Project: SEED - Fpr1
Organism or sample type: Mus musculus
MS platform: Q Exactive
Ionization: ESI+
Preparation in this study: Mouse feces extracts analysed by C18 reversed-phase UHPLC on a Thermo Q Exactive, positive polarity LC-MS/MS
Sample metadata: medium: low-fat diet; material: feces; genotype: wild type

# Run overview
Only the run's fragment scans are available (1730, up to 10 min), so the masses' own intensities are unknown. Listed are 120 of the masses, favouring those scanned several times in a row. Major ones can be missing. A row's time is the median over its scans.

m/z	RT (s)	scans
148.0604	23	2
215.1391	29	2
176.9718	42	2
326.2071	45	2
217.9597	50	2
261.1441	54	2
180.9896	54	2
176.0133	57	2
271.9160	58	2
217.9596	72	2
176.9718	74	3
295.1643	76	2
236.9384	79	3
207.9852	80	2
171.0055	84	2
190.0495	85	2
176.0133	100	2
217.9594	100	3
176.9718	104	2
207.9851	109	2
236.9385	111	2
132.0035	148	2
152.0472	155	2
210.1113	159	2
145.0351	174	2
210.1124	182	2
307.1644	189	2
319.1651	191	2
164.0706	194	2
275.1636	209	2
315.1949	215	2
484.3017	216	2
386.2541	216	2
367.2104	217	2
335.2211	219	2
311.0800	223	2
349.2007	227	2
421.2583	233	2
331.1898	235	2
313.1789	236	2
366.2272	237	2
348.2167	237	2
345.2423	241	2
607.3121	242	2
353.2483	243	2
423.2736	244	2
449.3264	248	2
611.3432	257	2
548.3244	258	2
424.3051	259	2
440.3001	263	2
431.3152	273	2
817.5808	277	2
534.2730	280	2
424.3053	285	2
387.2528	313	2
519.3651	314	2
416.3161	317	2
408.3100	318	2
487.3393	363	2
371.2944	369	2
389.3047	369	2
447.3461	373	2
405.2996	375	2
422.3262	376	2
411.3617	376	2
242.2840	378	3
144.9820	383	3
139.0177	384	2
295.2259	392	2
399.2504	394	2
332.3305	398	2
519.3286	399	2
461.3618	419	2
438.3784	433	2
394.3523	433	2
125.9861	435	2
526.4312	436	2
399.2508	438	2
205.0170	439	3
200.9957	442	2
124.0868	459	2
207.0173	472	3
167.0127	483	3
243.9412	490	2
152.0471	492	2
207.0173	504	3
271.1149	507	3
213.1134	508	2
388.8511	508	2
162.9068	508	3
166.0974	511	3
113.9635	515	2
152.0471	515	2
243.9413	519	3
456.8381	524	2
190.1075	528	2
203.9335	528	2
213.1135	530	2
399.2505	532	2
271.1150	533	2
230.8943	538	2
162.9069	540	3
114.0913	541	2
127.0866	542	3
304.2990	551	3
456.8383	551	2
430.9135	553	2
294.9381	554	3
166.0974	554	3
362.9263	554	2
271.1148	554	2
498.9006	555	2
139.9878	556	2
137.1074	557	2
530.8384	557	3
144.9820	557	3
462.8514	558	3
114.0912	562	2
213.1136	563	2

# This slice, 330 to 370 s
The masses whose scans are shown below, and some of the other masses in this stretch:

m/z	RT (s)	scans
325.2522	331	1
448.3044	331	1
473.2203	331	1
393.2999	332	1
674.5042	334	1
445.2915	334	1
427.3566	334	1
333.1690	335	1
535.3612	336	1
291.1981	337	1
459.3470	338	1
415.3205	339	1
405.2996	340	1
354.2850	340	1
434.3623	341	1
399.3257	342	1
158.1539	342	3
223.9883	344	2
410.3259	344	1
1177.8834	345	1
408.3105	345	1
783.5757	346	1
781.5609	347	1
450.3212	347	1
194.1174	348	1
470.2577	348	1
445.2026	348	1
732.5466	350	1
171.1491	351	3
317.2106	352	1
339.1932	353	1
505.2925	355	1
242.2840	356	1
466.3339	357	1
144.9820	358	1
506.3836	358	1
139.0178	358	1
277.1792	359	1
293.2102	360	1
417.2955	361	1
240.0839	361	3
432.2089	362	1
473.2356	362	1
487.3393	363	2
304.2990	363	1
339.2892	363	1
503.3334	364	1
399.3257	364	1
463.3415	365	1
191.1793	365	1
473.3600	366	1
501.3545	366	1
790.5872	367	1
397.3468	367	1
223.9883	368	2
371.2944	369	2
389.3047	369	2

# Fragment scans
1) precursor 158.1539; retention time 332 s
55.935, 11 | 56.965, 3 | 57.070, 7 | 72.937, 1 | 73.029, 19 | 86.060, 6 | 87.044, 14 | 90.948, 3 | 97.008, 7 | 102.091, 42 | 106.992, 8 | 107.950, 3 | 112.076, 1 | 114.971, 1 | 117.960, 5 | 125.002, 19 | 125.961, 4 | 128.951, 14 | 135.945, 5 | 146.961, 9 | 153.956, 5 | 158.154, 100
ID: C9H20NO+; most likely C9H19NO as [M+H]+. No structure assigned.

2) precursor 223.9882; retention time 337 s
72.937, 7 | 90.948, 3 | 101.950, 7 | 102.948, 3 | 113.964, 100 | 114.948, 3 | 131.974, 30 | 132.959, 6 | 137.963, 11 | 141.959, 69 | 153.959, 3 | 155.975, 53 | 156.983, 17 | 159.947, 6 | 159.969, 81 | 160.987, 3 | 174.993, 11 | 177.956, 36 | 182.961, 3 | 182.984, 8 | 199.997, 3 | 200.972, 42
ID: Reads as inorganic or metal-containing ion. (p = 0.80)

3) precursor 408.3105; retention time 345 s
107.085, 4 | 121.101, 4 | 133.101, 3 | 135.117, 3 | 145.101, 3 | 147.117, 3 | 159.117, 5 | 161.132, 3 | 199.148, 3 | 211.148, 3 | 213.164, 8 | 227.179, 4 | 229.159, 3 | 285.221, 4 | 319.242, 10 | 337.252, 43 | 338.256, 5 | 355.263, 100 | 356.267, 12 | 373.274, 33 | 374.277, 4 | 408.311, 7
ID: [M+NH4]+ of C24H38O4; a weak lead is 7alpha-hydroxy-3-oxo-5beta-cholan-24-oate, CC(CCC(=O)O)C1CCC2C3C(O)CC4CC(=O)CCC4(C)C3CCC12C or something close to it. (p = 0.68). Likely class: Steroids and steroid derivatives.
Peaks: m/z 408.311 C24H42NO4+ precursor; m/z 373.274 C24H37O3+ (loss of H2O + NH3); m/z 355.263 C24H35O2+ (loss of 2 H2O + NH3); m/z 337.252 C24H33O+; m/z 319.242 C24H31+; m/z 213.164 C16H21+; m/z 159.117 C12H15+

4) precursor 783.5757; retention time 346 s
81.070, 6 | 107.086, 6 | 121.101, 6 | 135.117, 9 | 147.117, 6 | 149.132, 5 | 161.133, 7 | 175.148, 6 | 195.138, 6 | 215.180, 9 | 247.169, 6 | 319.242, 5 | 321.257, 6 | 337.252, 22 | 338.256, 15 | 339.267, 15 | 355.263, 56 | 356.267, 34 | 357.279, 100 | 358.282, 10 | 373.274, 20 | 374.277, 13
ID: Ion formula probably C48H79O8+. (p = 0.58).
Possible structures for C48H78O8 [M+H]+ (probability): 0.08 CC(CCC(=O)O)C1CCC2C3C(O)CC4CC(OC(=O)CCC(C)C5CCC6C7C(O)CC8CC(O)CCC8(C)C7CC(O)C56C)CCC4(C)C3CCC12C; 0.03 CC(CCC(=O)OC1CCC2(C)C(C1)CC(O)C1C2CC(O)C2(C)C(C(C)CCC(=O)O)CCC12)C1CCC2C3CCC4CC(O)CCC4(C)C3CC(O)C12C; 0.89 other
Peaks: m/z 373.274 C24H37O3+; m/z 357.279 C24H37O2+; m/z 355.263 C24H35O2+; m/z 339.267 C24H35O+; m/z 337.252 C24H33O+; m/z 321.257 C24H33+; m/z 319.242 C24H31+; m/z 247.169 C16H23O2+; m/z 215.180 C16H23+; m/z 195.138 C12H19O2+; m/z 175.148 C13H19+; m/z 161.133 C12H17+; m/z 149.132 C11H17+; m/z 147.117 C11H15+; m/z 135.117 C10H15+; m/z 121.101 C9H13+; m/z 107.086 C8H11+; m/z 81.070 C6H9+

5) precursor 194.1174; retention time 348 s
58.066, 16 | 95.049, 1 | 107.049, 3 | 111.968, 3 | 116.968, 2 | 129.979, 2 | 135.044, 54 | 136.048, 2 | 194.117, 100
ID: [M]+ of C11H16NO2; best candidate, uncertain: (4-carboxyphenyl)methyl-trimethylazanium, C[N+](C)(C)Cc1ccc(C(=O)O)cc1. (p = 0.58).
Possible structures for C11H16NO2 [M]+ (probability): 0.58 (4-carboxyphenyl)methyl-trimethylazanium, C[N+](C)(C)Cc1ccc(C(=O)O)cc1; 0.06 (3-carboxyphenyl)methyl-trimethylazanium, C[N+](C)(C)Cc1cccc(C(=O)O)c1; 0.36 other
Peaks: m/z 194.117 C11H16NO2+ precursor; m/z 135.044 C8H7O2+ (loss of C3H9N); m/z 107.049 C7H7O+ (loss of C4H9NO); m/z 58.066 C3H8N+ (loss of C8H8O2)

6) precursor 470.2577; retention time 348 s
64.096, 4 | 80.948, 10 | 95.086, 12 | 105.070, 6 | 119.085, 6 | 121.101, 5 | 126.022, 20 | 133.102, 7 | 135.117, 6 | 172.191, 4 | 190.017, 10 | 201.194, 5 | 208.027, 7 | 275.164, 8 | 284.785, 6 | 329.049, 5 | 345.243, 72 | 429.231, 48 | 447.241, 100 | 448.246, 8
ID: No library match. No confident formula. Fragments with one fitting formula: 135.117 C10H15+, 133.102 C10H13+, 121.101 C9H13+, 119.085 C9H11+, 105.070 C8H9+, 95.086 C7H11+.

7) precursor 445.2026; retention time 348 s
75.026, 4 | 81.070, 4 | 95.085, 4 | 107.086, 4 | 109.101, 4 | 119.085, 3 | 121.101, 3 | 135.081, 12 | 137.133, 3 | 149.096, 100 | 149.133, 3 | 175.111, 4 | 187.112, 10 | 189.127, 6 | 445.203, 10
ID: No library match. Formula candidates: C25H33O5S+ 0.24. Fragments with one fitting formula: 149.096 C10H13O+, 135.081 C9H11O+.

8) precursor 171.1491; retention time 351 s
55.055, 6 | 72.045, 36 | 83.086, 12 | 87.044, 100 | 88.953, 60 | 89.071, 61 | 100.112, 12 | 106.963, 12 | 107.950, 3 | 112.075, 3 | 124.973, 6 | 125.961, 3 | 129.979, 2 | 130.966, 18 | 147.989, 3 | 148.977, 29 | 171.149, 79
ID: C9H19N2O+; most likely C9H18N2O as [M+H]+. No structure assigned. Some main peaks are unassigned, so the spectrum may be mixed.

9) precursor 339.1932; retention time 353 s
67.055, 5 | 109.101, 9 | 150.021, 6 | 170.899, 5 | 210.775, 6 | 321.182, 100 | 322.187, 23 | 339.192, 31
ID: C20H28NaO3+; most likely C20H28O3 as [M+Na]+. No structure assigned. (p = 0.95).
Peaks: m/z 339.192 C20H28NaO3+ precursor; m/z 321.182 C20H26NaO2+ (loss of H2O); m/z 109.101 C8H13+; m/z 67.055 C5H7+

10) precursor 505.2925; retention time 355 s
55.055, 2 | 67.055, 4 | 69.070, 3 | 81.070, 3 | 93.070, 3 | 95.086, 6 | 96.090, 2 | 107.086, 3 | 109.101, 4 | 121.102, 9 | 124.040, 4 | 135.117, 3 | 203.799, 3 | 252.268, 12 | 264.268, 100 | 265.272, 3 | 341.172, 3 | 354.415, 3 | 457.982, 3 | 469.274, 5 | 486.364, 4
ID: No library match. No confident formula. Fragments with one fitting formula: 121.102 C9H13+, 95.086 C7H11+.

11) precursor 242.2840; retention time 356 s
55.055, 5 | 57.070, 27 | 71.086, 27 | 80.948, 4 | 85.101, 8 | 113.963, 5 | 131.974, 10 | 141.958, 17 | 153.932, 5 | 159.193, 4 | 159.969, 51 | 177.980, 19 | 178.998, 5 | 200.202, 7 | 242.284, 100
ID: Composition C16H36N+; not identified further. A better scan would help confirm this.

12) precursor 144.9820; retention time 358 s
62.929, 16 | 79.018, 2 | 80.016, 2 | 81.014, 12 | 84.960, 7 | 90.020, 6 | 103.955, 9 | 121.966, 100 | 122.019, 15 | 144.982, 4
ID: Reads as inorganic or metal-containing ion. (p = 0.80)

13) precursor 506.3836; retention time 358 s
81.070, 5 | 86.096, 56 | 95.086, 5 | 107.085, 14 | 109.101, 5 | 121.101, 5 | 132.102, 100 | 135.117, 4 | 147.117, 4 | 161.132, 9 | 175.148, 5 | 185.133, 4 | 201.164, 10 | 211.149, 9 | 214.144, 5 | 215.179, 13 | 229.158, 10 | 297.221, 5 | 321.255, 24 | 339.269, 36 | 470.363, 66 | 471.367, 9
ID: [M+H]+ of C30H51NO5; probably leucinodeoxycholic acid, CC(C)CC(NC(=O)CCC(C)C1CCC2C3CCC4CC(O)CCC4(C)C3CC(O)C12C)C(=O)O or a near isomer. (p = 0.73).
Peaks: m/z 470.363 C30H48NO3+ (loss of 2 H2O); m/z 229.158 C16H21O+; m/z 215.179 C16H23+; m/z 214.144 C11H20NO3+; m/z 211.149 C16H19+; m/z 201.164 C15H21+; m/z 175.148 C13H19+; m/z 161.132 C12H17+; m/z 135.117 C10H15+; m/z 132.102 C6H14NO2+; m/z 121.101 C9H13+; m/z 109.101 C8H13+; m/z 107.085 C8H11+; m/z 95.086 C7H11+; m/z 86.096 C5H12N+; m/z 81.070 C6H9+

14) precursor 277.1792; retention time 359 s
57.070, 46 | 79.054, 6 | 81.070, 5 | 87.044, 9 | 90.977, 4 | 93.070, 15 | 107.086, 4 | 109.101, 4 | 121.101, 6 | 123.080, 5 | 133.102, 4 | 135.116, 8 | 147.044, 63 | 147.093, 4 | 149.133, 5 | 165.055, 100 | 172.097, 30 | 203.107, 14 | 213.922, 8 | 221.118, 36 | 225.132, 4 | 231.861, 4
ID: [M+H]+ of C17H24O3; best candidate, uncertain: 3,5-Di-tert-butyl-4-hydroxycinnamic acid, (E)-, CC(C)(C)c1cc(C=CC(=O)O)cc(C(C)(C)C)c1O. (p = 0.62).
Possible structures for C17H24O3 [M+H]+ (probability): 0.62 3,5-Di-tert-butyl-4-hydroxycinnamic acid, (E)-, CC(C)(C)c1cc(C=CC(=O)O)cc(C(C)(C)C)c1O; 0.04 3-(3,5-ditert-butyl-2-hydroxyphenyl)prop-2-enoic acid, CC(C)(C)c1cc(C=CC(=O)O)c(O)c(C(C)(C)C)c1; 0.03 6,8-ditert-butyl-2-hydroxy-2,3-dihydrochromen-4-one, CC(C)(C)c1cc2c(c(C(C)(C)C)c1)OC(O)CC2=O; 0.31 other
Peaks: m/z 221.118 C13H17O3+ (loss of C4H8); m/z 203.107 C13H15O2+ (loss of C4H10O); m/z 165.055 C9H9O3+ (loss of C8H16); m/z 149.133 C11H17+ (loss of C6H8O3); m/z 147.044 C9H7O2+ (loss of C8H18O); m/z 135.116 C10H15+ (loss of C7H10O3); m/z 133.102 C10H13+ (loss of C7H12O3); m/z 123.080 C8H11O+ (loss of C9H14O2); m/z 121.101 C9H13+ (loss of C8H12O3); m/z 109.101 C8H13+ (loss of C9H12O3); m/z 107.086 C8H11+ (loss of C9H14O3); m/z 93.070 C7H9+ (loss of C10H16O3); m/z 87.044 C4H7O2+ (loss of C13H18O); m/z 81.070 C6H9+ (loss of C11H16O3); m/z 79.054 C6H7+ (loss of C11H18O3); m/z 57.070 C4H9+

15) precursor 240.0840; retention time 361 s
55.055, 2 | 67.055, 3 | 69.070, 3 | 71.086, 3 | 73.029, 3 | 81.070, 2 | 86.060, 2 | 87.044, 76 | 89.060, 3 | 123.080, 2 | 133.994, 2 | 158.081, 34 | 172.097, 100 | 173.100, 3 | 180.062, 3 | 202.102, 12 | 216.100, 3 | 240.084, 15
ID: Ion formula probably C9H15NNaO5+. This ion alone may not settle the call. (p = 0.86).
Peaks: m/z 240.084 C9H15NNaO5+ precursor; m/z 172.097 C8H14NO3+ (loss of CHNaO2); m/z 158.081 C7H12NO3+ (loss of C2H3NaO2); m/z 87.044 C4H7O2+ (loss of C5H8NNaO3)

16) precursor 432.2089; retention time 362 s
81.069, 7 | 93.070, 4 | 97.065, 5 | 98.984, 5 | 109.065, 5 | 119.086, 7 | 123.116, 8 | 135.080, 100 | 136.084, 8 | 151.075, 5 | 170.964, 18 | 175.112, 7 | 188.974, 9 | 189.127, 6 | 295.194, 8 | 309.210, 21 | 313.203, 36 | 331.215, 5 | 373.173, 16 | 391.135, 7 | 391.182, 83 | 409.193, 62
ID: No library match. No confident formula. Fragments with one fitting formula: 135.080 C9H11O+, 123.116 C9H15+, 119.086 C9H11+, 109.065 C7H9O+, 81.069 C6H9+.

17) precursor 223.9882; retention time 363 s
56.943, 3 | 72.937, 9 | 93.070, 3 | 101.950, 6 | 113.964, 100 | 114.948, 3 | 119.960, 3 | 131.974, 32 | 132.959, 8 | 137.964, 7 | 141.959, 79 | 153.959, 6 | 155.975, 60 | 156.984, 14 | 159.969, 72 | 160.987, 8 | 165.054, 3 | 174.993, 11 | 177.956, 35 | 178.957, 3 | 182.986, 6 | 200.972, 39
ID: Reads as inorganic or metal-containing ion. (p = 0.80)

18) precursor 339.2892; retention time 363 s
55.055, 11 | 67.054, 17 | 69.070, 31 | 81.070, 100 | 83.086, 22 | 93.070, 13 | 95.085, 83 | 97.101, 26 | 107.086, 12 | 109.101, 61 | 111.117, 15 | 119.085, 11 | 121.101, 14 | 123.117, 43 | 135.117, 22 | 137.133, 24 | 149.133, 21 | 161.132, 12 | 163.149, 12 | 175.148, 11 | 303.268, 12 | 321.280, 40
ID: Composition C21H39O3+; not identified further. (p = 0.99).
Peaks: m/z 321.280 C21H37O2+ (loss of H2O); m/z 303.268 C21H35O+ (loss of 2 H2O); m/z 175.148 C13H19+; m/z 163.149 C12H19+ (loss of C9H20O3); m/z 161.132 C12H17+; m/z 149.133 C11H17+ (loss of C10H22O3); m/z 137.133 C10H17+; m/z 135.117 C10H15+; m/z 123.117 C9H15+; m/z 121.101 C9H13+; m/z 119.085 C9H11+; m/z 111.117 C8H15+; m/z 109.101 C8H13+; m/z 107.086 C8H11+; m/z 97.101 C7H13+; m/z 95.085 C7H11+; m/z 93.070 C7H9+; m/z 83.086 C6H11+; m/z 81.070 C6H9+; m/z 69.070 C5H9+; m/z 67.054 C5H7+; m/z 55.055 C4H7+

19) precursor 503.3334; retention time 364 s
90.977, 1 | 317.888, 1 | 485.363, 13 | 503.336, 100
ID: Ion formula probably C28H48NaO6+.

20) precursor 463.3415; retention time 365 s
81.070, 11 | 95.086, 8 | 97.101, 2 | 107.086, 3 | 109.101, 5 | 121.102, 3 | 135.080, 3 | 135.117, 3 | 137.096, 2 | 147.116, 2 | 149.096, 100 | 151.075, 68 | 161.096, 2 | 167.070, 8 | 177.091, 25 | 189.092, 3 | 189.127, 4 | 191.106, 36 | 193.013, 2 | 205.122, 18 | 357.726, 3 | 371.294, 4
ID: Composition C28H47O5+; not identified further. (p = 0.97). Likely class: Prenol lipids.
Peaks: m/z 371.294 C25H39O2+ (loss of C3H8O3); m/z 205.122 C13H17O2+; m/z 191.106 C12H15O2+; m/z 177.091 C11H13O2+; m/z 167.070 C9H11O3+; m/z 151.075 C9H11O2+; m/z 149.096 C10H13O+; m/z 109.101 C8H13+; m/z 95.086 C7H11+; m/z 81.070 C6H9+

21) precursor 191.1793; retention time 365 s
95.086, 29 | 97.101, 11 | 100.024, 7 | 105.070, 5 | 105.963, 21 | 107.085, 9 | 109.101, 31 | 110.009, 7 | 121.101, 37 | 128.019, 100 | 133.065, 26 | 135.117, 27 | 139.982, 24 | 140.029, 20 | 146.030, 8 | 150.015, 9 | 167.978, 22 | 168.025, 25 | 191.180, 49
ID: Ion formula probably C14H23+. Some main peaks are unassigned, so the spectrum may be mixed.

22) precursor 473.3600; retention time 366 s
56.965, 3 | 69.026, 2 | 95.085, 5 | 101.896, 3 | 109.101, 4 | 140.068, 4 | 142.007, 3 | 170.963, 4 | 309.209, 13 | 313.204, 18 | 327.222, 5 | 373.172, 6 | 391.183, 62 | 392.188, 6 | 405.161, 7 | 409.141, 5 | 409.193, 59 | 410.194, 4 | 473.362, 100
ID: Ion formula probably C30H49O4+. A better scan would help confirm this. Some main peaks are unassigned, so the spectrum may be mixed.

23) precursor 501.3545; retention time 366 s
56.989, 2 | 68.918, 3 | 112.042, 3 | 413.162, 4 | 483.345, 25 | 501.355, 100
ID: Ion formula probably C29H50NaO5+. (p = 0.81).
Possible structures for C29H50O5 [M+Na]+ (probability): 0.27 CCC(C(C)C)C(O)C(O)C(C)C1CCC2C3CC(=O)C4(O)CC(O)CCC4(C)C3CCC12C; 0.73 other
Peaks: m/z 501.355 C29H50NaO5+ precursor; m/z 483.345 C29H48NaO4+ (loss of H2O)

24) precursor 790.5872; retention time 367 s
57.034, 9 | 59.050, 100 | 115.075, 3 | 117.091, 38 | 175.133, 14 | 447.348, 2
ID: Likely CC(O)COC(C)COC(C)COC(C)COC(C)COC(C)COC(C)COC(C)COC(C)COC(C)COC(C)COC(C)COC(C)CO (C39H80O14, [M+NH4]+). (p = 0.77).
Possible structures for C39H80O14 [M+NH4]+ (probability): 0.77 CC(O)COC(C)COC(C)COC(C)COC(C)COC(C)COC(C)COC(C)COC(C)COC(C)COC(C)COC(C)COC(C)CO; 0.23 other
Peaks: m/z 175.133 C9H19O3+; m/z 117.091 C6H13O2+; m/z 59.050 C3H7O+; m/z 57.034 C3H5O+

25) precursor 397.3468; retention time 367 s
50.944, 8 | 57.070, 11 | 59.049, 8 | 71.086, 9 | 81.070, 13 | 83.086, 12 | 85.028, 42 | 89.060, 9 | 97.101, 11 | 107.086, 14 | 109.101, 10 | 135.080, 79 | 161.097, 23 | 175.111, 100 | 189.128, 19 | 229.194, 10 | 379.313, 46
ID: Ion formula probably C28H45O+. A better scan would help confirm this. (p = 0.89).
Possible structures (probability): 0.12 CC(C)=CCCC(C)CCCC(C)=CCCC1(C)CCc2cc(C)cc(C)c2O1 as [M+H]+; 0.04 CC(=CCCC1(C)CCc2cc(O)c(C)c(C)c2O1)CCCC(C)CCCC(C)C as [M+H-H2O]+; 0.84 other
Peaks: m/z 229.194 C17H25+ (loss of C11H20O); m/z 189.128 C13H17O+; m/z 175.111 C12H15O+; m/z 161.097 C11H13O+; m/z 135.080 C9H11O+; m/z 109.101 C8H13+; m/z 107.086 C8H11+; m/z 97.101 C7H13+; m/z 83.086 C6H11+; m/z 81.070 C6H9+; m/z 71.086 C5H11+; m/z 59.049 C3H7O+; m/z 57.070 C4H9+

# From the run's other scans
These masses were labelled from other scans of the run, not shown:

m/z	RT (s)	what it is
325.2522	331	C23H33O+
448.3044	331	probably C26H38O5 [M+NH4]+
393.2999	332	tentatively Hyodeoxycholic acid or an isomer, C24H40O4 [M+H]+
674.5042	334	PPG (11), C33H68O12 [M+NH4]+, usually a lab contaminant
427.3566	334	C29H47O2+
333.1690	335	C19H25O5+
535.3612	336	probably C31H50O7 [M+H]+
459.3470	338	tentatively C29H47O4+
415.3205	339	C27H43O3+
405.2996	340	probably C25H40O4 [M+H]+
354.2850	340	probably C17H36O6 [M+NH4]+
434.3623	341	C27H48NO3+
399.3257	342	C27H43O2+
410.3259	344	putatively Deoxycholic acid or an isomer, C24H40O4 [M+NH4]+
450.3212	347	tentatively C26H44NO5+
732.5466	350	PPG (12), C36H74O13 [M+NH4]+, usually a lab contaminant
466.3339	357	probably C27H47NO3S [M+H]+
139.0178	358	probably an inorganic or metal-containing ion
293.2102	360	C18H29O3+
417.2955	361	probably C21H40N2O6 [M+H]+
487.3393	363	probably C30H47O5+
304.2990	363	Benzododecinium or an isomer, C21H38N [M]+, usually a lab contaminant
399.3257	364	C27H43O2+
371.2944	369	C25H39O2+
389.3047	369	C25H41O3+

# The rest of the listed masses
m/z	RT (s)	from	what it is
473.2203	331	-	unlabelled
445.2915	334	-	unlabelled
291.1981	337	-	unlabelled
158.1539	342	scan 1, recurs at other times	probably C9H19NO [M+H]+ (perhaps background, or a peak's tail)
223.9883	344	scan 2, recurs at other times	probably an inorganic or metal-containing ion (perhaps background, or a peak's tail)
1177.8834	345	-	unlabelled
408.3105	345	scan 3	tentatively 7alpha-hydroxy-3-oxo-5beta-cholan-24-oate or an isomer, C24H38O4 [M+NH4]+
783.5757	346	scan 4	tentatively C48H79O8+
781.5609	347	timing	probably [2M+H]+ of the molecule that gives 408.3105 (tentatively 7alpha-hydroxy-3-oxo-5beta-cholan-24-oate or an isomer)
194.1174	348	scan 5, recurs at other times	tentatively (4-carboxyphenyl)methyl-trimethylazanium, C11H16NO2 [M]+, usually a lab contaminant (perhaps background, or a peak's tail)
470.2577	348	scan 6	unlabelled
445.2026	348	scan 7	unlabelled
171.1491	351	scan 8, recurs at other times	probably C9H18N2O [M+H]+ (the spectrum may be mixed) (perhaps background, or a peak's tail)
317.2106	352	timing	probably [M+H]+ of the molecule that gives 339.1932 (C20H28O3)
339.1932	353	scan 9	probably C20H28O3 [M+Na]+
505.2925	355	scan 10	unlabelled
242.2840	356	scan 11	probably C16H36N+
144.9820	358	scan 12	probably an inorganic or metal-containing ion
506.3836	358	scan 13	likely leucinodeoxycholic acid or an isomer, C30H51NO5 [M+H]+
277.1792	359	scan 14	tentatively 3,5-Di-tert-butyl-4-hydroxycinnamic acid, (E)-, C17H24O3 [M+H]+, usually a lab contaminant
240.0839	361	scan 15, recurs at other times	tentatively C9H15NNaO5+ (perhaps background, or a peak's tail)
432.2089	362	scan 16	unlabelled
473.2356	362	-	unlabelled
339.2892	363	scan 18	C21H39O3+
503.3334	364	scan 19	tentatively C28H48NaO6+
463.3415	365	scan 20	C28H47O5+
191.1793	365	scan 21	tentatively C14H23+ (the spectrum may be mixed)
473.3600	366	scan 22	tentatively C30H49O4+ (the spectrum may be mixed)
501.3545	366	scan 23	tentatively C29H50NaO5+
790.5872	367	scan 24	likely CC(O)COC(C)COC(C)COC(C)COC(C)COC(C)COC(C)COC(C)COC(C)COC(C)COC(C)COC(C)COC(C)CO, C39H80O14 [M+NH4]+, usually a lab contaminant
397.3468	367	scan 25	tentatively C28H45O+
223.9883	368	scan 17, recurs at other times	probably an inorganic or metal-containing ion (perhaps background, or a peak's tail)

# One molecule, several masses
- At 345 s, 2 masses probably come from one molecule, tentatively 7alpha-hydroxy-3-oxo-5beta-cholan-24-oate or an isomer (C24H38O4): 408.3105 [M+NH4]+ and 781.5609 [2M+H]+.
- At 353 s, 2 masses probably come from one molecule, C20H28O3: 339.1932 [M+Na]+ and 317.2106 [M+H]+.